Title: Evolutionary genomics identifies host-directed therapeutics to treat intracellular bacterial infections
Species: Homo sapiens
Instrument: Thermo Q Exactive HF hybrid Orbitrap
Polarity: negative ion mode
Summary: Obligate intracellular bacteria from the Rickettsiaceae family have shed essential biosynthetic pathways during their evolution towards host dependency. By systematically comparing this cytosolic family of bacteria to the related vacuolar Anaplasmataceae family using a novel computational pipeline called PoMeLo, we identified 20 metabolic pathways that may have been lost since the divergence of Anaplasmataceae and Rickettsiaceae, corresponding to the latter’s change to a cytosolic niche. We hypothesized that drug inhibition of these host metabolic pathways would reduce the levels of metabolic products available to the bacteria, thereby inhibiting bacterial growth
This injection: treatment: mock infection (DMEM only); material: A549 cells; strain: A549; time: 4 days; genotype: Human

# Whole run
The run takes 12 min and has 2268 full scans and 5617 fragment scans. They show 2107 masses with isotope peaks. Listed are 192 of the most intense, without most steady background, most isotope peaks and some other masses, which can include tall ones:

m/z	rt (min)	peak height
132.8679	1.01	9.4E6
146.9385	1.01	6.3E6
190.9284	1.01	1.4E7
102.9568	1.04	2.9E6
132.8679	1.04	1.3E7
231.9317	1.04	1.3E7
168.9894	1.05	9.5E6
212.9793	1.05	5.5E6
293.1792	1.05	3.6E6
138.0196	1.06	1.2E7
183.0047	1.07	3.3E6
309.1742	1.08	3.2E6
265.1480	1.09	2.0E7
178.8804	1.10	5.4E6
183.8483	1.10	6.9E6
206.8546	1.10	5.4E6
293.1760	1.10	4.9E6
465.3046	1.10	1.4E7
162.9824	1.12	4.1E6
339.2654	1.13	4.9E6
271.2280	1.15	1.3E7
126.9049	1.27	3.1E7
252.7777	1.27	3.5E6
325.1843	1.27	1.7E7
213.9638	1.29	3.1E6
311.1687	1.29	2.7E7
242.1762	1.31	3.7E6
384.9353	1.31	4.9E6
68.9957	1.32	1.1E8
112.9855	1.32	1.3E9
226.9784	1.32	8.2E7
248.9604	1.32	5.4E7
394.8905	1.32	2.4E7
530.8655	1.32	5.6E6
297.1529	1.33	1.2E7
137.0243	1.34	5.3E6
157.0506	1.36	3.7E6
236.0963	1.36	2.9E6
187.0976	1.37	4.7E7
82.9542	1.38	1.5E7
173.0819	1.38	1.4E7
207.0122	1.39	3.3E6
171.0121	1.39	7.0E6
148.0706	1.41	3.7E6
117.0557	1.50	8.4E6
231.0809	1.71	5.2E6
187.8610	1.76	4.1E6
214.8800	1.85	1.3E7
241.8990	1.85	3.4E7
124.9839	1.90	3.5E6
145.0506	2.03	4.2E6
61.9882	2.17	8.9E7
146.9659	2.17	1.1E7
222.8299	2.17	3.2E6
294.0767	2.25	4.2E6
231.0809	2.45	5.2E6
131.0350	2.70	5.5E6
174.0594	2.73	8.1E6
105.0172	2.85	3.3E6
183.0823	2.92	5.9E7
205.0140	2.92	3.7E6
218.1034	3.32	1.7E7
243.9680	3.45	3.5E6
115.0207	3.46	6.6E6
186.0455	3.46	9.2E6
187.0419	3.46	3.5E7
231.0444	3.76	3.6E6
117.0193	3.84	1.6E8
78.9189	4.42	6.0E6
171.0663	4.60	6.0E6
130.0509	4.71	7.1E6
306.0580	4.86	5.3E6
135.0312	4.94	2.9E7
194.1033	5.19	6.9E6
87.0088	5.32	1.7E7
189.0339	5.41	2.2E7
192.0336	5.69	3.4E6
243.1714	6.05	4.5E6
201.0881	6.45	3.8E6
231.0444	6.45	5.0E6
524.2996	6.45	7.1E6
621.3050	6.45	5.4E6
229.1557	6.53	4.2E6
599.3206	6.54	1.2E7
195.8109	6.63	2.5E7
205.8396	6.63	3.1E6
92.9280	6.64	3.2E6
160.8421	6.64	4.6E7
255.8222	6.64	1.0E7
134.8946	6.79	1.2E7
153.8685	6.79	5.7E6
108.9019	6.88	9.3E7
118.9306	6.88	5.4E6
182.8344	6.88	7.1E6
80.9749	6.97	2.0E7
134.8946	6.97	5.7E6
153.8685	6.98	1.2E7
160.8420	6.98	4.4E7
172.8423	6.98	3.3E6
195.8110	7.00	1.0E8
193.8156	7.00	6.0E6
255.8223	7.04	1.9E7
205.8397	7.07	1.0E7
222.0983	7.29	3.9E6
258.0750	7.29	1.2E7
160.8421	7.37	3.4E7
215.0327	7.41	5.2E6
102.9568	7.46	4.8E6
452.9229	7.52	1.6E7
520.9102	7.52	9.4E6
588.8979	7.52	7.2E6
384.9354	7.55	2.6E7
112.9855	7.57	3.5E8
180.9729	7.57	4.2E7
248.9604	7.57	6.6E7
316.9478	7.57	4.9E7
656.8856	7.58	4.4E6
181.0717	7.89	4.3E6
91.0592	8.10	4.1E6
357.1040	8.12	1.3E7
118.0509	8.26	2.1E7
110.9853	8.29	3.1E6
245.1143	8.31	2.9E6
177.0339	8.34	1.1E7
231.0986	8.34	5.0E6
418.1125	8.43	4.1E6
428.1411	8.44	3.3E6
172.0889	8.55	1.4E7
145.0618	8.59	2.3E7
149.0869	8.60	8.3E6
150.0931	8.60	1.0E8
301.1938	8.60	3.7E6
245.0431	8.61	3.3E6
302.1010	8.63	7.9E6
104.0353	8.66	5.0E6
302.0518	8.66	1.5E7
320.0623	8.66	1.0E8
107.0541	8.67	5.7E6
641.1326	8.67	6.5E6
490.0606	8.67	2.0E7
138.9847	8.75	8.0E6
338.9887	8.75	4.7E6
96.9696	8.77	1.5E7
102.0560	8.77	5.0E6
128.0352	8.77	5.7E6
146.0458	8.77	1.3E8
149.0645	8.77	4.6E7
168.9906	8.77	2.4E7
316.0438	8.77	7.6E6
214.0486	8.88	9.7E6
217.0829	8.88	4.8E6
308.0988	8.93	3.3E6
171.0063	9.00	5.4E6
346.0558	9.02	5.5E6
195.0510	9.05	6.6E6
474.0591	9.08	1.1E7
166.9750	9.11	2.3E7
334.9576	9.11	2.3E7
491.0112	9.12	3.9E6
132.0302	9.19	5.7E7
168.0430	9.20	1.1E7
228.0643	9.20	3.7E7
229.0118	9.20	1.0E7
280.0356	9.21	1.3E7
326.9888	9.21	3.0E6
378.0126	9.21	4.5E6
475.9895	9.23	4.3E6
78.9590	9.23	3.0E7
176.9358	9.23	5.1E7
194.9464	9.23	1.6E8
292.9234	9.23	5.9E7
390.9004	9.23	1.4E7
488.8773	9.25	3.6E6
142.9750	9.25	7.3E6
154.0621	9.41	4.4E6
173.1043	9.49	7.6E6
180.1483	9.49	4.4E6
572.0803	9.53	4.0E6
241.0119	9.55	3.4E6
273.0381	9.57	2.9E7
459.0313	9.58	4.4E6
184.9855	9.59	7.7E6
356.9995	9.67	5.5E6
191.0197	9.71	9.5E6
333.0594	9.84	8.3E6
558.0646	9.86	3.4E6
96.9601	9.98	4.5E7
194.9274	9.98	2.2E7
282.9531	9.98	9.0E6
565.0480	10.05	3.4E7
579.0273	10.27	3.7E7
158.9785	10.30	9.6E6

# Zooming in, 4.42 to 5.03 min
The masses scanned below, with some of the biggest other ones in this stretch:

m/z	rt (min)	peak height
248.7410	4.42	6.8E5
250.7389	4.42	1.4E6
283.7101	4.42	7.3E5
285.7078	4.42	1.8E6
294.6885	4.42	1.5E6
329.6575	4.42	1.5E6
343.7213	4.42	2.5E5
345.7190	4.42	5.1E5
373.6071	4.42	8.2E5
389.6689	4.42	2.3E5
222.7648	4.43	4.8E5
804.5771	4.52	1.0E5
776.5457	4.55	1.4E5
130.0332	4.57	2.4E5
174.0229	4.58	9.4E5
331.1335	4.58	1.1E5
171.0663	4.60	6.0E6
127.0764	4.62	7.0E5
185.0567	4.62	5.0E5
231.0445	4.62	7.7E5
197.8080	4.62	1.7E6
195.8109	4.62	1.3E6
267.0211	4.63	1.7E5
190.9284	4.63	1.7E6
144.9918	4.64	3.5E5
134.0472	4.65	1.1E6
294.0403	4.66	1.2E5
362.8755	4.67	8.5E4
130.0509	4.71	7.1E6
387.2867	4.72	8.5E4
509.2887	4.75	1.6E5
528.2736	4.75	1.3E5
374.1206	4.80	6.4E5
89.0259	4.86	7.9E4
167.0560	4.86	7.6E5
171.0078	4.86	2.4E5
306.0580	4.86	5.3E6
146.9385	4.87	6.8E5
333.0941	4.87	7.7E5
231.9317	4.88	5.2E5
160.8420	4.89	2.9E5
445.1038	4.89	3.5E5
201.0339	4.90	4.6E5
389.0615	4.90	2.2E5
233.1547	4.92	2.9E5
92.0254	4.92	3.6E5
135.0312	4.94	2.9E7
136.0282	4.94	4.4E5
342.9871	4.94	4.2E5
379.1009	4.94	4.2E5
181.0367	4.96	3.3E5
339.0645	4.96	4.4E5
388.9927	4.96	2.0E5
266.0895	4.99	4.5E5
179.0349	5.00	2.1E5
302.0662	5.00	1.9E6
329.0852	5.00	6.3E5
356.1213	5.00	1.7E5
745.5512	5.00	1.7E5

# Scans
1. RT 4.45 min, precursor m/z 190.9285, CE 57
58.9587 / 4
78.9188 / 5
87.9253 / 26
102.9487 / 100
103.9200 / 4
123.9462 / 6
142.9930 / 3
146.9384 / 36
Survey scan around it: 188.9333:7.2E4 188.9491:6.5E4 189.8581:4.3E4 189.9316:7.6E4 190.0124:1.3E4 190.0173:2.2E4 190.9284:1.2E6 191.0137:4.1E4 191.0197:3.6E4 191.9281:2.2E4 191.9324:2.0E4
Likely inorganic or metal-containing ion.

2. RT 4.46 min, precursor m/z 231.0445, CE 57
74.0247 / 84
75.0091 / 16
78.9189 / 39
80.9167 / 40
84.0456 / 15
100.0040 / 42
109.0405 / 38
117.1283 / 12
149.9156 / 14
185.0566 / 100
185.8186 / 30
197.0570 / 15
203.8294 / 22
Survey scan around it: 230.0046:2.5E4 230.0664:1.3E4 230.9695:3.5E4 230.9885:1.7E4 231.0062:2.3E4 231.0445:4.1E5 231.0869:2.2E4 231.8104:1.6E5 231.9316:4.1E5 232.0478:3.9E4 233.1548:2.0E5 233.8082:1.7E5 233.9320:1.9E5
Tentatively 2-[(3-acetyl-1,3-thiazolidine-4-carbonyl)amino]acetic acid, CC(=O)N1CSCC1C(=O)NCC(=O)O or a related isomer (C8H12N2O4S, [M-H]-). A better scan would help confirm this.
Fragment ions:
- 74.0247 C2H4NO2-
- 75.0091 C2H3O3-
- 84.0456 C4H6NO-
- 100.0040 C3H2NO3-
- 109.0405 C5H5N2O-
- 185.0566 C7H9N2O4- loss of CH2S
- 197.0570 C8H9N2O4- loss of H2S

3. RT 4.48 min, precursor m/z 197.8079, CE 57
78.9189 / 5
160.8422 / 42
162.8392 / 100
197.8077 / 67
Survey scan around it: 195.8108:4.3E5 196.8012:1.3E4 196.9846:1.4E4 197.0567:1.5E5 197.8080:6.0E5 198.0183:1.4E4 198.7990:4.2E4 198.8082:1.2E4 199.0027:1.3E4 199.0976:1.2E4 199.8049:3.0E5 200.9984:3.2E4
Likely inorganic or metal-containing ion.

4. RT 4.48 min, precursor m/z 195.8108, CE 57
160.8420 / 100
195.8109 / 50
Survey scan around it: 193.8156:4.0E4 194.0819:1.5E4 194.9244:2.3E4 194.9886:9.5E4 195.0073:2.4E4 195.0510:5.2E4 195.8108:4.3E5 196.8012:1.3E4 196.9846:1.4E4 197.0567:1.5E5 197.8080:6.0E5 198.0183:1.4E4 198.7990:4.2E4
Likely inorganic or metal-containing ion.

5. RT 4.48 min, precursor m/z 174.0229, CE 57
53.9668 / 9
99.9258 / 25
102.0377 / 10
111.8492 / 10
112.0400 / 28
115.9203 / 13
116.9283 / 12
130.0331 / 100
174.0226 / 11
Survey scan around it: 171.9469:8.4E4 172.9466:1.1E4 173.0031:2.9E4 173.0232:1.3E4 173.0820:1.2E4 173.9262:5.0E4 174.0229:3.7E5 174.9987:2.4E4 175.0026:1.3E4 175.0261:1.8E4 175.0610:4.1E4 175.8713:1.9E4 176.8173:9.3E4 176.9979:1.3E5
Tentative composition C6H8NO3S-.
Fragment ions:
- 102.0377 C4H8NS- loss of C2O3
- 112.0400 C5H6NO2- loss of CH2OS
- 130.0331 C5H8NOS- loss of CO2
- 174.0226 C6H8NO3S- (precursor)
Structure candidates for C6H9NO3S [M-H]-, most likely first:
- 2-[(2-oxothiolan-3-yl)amino]acetic acid, O=C(O)CNC1CCSC1=O: 0.15
- 1-sulfanylcarbonylpyrrolidine-2-carboxylic acid, O=C(O)C1CCCN1C(=O)S: 0.07
- 4-oxo-4-(2-sulfanylethylamino)but-2-enoic acid, O=C(O)C=CC(=O)NCCS: 0.05
- 6-methyl-5-oxothiomorpholine-3-carboxylic acid, CC1SCC(C(=O)O)NC1=O: 0.03
- CC1(C)SC(C(=O)O)NC1=O (in silico): 0.03
- other: 0.67

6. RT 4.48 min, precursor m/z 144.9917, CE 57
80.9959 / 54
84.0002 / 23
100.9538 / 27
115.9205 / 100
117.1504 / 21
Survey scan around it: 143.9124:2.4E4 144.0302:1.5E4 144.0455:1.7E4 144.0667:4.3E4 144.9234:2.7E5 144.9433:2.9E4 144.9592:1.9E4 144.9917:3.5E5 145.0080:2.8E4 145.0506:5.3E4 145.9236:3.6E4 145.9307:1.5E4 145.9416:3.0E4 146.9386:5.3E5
Tentative composition C3HF4O2-. Much of the strong signal is not assigned to this ion. The spectrum may be mixed.

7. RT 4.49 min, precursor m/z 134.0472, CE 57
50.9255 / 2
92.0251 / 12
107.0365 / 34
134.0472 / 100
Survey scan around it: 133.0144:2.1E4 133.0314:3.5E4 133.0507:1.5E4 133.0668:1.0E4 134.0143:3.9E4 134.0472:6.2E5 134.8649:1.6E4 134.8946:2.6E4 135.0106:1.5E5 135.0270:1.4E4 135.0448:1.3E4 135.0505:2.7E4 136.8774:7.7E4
[M-H]- of C5H5N5; best candidate, uncertain: Adenine, Nc1nc[nH]c2ncnc1-2.
Fragment ions:
- 92.0251 C4H2N3- loss of CH2N2
- 107.0365 C4H3N4- loss of HCN
- 134.0472 C5H4N5- (precursor)
Structure candidates for C5H5N5 [M-H]-, most likely first:
- Adenine, Nc1nc[nH]c2ncnc1-2: 0.66
- 1H-Pyrazolo[3,4-d]pyrimidin-4-amine, Nc1ncnc2[nH]ncc12: 0.13
- other: 0.21

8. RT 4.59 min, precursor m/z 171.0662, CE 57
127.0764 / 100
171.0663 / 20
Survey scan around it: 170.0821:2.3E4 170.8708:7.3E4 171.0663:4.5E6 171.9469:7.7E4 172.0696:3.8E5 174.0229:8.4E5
C8H11O4-; most likely C8H12O4 as [M-H]-. No structure assigned.
Fragment ions:
- 127.0764 C7H11O2- loss of CO2
- 171.0663 C8H11O4- (precursor)
Structure candidates for C8H12O4 [M-H]-, most likely first:
- 1,3-Cyclohexanedicarboxylic acid, O=C(O)C1CCCC(C(=O)O)C1: 0.07
- 1,4-Cyclohexanedicarboxylic acid, O=C(O)C1CCC(C(=O)O)CC1: 0.04
- cyclohexane-1,1-dicarboxylic acid, O=C(O)C1(C(=O)O)CCCCC1: 0.04
- 1,2-Cyclohexanedicarboxylic acid, O=C(O)C1CCCCC1C(=O)O: 0.04
- other: 0.81

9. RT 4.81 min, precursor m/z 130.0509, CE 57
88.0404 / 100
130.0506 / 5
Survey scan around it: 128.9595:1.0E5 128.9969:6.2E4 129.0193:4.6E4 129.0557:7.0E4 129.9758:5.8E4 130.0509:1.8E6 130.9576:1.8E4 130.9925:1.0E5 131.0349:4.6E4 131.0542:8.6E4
C5H8NO3-; most likely C5H9NO3 as [M-H]-. No structure assigned.
Fragment ions:
- 88.0404 C3H6NO2- loss of C2H2O
- 130.0506 C5H8NO3- (precursor)
Structure candidates for C5H9NO3 [M-H]-, most likely first:
- N-acetylalanine, CC(=O)NC(C)C(=O)O: 0.38
- 2-(1-hydroxyethenylamino)propanoic acid, C=C(O)NC(C)C(=O)O: 0.19
- N-Acetyl-beta-alanine, CC(=O)NCCC(=O)O: 0.10
- other: 0.33

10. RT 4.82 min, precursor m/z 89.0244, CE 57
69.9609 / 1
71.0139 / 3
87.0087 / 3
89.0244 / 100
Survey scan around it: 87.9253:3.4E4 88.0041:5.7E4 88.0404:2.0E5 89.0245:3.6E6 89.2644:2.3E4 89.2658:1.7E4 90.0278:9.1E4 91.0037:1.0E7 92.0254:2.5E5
C3H5O3-; most likely C3H6O3 as [M-H]-. No structure assigned.

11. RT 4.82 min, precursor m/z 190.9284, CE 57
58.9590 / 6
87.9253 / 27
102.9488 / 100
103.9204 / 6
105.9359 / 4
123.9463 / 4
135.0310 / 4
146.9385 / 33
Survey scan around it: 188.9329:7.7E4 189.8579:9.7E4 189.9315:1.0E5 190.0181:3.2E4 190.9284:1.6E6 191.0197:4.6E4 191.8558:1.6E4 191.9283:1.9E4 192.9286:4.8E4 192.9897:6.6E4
Likely inorganic or metal-containing ion.

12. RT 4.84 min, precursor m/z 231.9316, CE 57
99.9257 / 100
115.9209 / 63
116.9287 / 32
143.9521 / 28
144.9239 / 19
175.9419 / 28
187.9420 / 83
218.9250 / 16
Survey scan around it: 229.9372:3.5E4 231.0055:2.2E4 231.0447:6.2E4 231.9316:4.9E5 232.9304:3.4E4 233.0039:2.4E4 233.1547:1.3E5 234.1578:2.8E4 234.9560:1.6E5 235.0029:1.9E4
Likely inorganic or metal-containing ion.

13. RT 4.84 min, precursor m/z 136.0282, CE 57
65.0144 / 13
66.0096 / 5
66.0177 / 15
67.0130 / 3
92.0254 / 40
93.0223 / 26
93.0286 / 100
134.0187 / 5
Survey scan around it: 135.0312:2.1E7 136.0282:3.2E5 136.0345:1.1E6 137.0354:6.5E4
Formula: undetermined. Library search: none. The spectrum may be mixed.

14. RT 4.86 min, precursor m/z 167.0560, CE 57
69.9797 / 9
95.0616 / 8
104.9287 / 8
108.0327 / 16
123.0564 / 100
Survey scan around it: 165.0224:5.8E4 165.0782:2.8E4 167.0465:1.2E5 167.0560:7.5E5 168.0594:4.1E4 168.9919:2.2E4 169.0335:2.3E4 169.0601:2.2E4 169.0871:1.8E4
Formula: undetermined. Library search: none.

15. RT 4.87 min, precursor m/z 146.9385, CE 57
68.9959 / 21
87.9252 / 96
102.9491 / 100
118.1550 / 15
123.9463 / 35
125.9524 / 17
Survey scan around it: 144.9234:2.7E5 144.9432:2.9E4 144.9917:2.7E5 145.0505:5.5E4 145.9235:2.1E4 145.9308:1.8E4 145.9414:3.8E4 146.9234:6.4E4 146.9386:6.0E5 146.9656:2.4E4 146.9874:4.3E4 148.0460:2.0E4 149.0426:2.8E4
Probably not a sample metabolite as such: iron adduct ion, FeC2H3O4-.

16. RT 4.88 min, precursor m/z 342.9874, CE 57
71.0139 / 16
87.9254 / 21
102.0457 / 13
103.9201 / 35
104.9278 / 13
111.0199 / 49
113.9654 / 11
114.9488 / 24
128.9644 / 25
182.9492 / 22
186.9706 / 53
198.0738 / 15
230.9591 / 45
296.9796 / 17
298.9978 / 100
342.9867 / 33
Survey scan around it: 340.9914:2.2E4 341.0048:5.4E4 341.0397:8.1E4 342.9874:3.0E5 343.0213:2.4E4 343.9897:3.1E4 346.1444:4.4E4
Likely inorganic or metal-containing ion.

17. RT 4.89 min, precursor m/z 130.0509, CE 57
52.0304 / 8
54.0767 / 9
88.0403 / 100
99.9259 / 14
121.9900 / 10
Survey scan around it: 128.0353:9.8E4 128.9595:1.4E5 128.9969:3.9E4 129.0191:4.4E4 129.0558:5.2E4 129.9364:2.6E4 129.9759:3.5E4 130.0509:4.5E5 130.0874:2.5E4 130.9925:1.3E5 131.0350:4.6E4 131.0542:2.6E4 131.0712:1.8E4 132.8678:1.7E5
C5H8NO3-; most likely C5H9NO3 as [M-H]-. No structure assigned.
Fragment ions:
- 88.0403 C3H6NO2- loss of C2H2O
Structure candidates for C5H9NO3 [M-H]-, most likely first:
- N-acetylalanine, CC(=O)NC(C)C(=O)O: 0.38
- 2-(1-hydroxyethenylamino)propanoic acid, C=C(O)NC(C)C(=O)O: 0.16
- N-Acetyl-beta-alanine, CC(=O)NCCC(=O)O: 0.12
- other: 0.34

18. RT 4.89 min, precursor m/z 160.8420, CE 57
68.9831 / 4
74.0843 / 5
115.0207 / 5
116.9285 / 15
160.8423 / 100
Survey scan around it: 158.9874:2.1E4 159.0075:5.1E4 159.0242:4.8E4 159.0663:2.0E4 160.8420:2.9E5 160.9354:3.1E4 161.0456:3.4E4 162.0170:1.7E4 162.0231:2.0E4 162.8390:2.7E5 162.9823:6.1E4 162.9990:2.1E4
Likely inorganic or metal-containing ion. A better scan would help confirm this.

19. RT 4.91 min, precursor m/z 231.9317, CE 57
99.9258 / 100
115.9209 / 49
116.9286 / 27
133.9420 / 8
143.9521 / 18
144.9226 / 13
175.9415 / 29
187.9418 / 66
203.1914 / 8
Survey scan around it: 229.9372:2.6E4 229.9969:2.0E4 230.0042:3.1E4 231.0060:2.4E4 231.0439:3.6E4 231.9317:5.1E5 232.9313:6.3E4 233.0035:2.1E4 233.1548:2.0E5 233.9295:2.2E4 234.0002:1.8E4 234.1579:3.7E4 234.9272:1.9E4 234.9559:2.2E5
Likely inorganic or metal-containing ion.

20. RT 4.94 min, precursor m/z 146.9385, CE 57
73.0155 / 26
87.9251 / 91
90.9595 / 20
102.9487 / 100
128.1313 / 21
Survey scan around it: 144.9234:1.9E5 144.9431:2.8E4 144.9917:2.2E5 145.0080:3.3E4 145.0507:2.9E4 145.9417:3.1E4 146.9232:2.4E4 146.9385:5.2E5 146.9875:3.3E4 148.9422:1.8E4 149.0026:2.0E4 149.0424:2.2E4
Likely inorganic or metal-containing ion.

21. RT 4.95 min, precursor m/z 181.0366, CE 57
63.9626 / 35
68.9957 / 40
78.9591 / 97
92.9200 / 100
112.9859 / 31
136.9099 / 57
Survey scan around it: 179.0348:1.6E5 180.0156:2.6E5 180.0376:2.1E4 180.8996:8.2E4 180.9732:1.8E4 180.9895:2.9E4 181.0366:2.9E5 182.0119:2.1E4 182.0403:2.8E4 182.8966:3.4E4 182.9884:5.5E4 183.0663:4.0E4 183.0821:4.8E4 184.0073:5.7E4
Likely inorganic or metal-containing ion.

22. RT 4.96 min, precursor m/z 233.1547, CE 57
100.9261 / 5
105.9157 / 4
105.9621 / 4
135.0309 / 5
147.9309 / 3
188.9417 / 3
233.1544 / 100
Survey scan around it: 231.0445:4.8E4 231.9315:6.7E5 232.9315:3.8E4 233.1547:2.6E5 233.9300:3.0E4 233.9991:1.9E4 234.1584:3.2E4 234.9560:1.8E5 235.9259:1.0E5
Tentative composition C15H21O2-.

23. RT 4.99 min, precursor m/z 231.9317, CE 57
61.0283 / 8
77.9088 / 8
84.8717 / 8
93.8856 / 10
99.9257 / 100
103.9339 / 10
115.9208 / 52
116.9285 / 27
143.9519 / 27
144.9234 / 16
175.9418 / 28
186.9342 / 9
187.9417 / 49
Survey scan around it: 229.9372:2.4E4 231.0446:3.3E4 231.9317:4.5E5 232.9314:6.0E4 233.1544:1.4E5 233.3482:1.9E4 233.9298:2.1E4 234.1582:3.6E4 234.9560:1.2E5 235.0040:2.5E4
Likely inorganic or metal-containing ion.

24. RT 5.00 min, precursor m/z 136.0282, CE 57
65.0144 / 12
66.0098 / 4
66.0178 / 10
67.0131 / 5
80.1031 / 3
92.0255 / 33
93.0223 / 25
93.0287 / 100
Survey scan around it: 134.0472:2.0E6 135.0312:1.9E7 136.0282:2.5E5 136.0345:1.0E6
Formula: undetermined. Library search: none. The spectrum may be mixed.

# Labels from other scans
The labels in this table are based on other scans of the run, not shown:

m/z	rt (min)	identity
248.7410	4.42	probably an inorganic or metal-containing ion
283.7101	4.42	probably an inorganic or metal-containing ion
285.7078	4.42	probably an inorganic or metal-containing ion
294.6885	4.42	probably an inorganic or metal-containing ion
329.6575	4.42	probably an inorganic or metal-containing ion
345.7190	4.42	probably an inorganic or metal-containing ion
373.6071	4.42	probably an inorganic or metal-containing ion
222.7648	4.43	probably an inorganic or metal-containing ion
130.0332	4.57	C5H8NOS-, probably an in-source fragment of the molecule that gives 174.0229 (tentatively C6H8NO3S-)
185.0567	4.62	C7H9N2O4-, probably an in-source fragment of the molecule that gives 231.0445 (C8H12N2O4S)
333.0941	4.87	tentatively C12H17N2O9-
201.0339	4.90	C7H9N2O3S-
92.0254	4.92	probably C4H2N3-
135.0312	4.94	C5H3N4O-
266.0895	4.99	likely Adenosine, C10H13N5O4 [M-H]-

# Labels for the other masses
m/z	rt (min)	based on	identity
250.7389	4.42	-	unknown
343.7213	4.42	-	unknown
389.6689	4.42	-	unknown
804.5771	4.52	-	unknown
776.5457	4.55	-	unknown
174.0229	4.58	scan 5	tentatively C6H8NO3S-
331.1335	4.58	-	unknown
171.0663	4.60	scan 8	probably C8H12O4 [M-H]-
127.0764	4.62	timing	probably an in-source fragment of the molecule that gives 171.0663 (C8H12O4)
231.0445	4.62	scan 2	tentatively 2-[(3-acetyl-1,3-thiazolidine-4-carbonyl)amino]acetic acid or an isomer, C8H12N2O4S [M-H]-
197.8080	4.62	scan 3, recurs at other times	probably an inorganic or metal-containing ion (perhaps background, or a peak's tail)
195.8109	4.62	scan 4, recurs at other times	probably an inorganic or metal-containing ion (perhaps background, or a peak's tail)
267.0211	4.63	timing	probably [M+Cl]- of the molecule that gives 231.0445 (C8H12N2O4S)
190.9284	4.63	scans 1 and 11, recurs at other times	probably an inorganic or metal-containing ion (perhaps background, or a peak's tail)
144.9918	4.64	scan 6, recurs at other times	tentatively C3HF4O2- (the spectrum may be mixed) (perhaps background, or a peak's tail)
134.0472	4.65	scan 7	tentatively Adenine, C5H5N5 [M-H]-
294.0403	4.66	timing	probably [M+NO3]- of the molecule that gives 231.0445 (C8H12N2O4S)
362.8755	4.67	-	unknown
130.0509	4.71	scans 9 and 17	probably C5H9NO3 [M-H]-
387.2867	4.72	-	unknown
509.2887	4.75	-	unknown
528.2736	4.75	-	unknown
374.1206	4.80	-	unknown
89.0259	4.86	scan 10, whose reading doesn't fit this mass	unknown
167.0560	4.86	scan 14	unknown
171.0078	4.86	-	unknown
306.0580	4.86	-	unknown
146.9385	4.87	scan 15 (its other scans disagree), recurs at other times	probably an iron adduct ion (perhaps background, or a peak's tail)
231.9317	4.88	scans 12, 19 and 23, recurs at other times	probably an inorganic or metal-containing ion (perhaps background, or a peak's tail)
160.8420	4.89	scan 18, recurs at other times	probably an inorganic or metal-containing ion (perhaps background, or a peak's tail)
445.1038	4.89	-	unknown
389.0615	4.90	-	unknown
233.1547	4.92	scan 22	tentatively C15H21O2-
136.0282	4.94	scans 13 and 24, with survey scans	probably an isotope peak of 135.0312
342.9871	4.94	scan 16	probably an inorganic or metal-containing ion
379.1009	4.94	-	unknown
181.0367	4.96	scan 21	probably an inorganic or metal-containing ion
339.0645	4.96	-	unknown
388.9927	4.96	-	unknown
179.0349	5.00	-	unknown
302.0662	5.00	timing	probably [M+Cl]- of the molecule that gives 266.0895 (likely Adenosine)
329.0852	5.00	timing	probably [M+NO3]- of the molecule that gives 266.0895 (likely Adenosine)
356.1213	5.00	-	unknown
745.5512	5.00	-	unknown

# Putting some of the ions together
- At 4.60 min, 2 masses probably come from one molecule, C8H12O4: 171.0663 [M-H]- and 127.0764 fragment.
- At 4.62 min, 4 masses probably come from one molecule, tentatively 2-[(3-acetyl-1,3-thiazolidine-4-carbonyl)amino]acetic acid or an isomer (C8H12N2O4S): 231.0445 [M-H]-, 267.0211 [M+Cl]-, 294.0403 [M+NO3]- and 185.0567 fragment.
- At 4.99 min, 3 masses probably come from one molecule, likely Adenosine (C10H13N5O4): 266.0895 [M-H]-, 302.0662 [M+Cl]- and 329.0852 [M+NO3]-.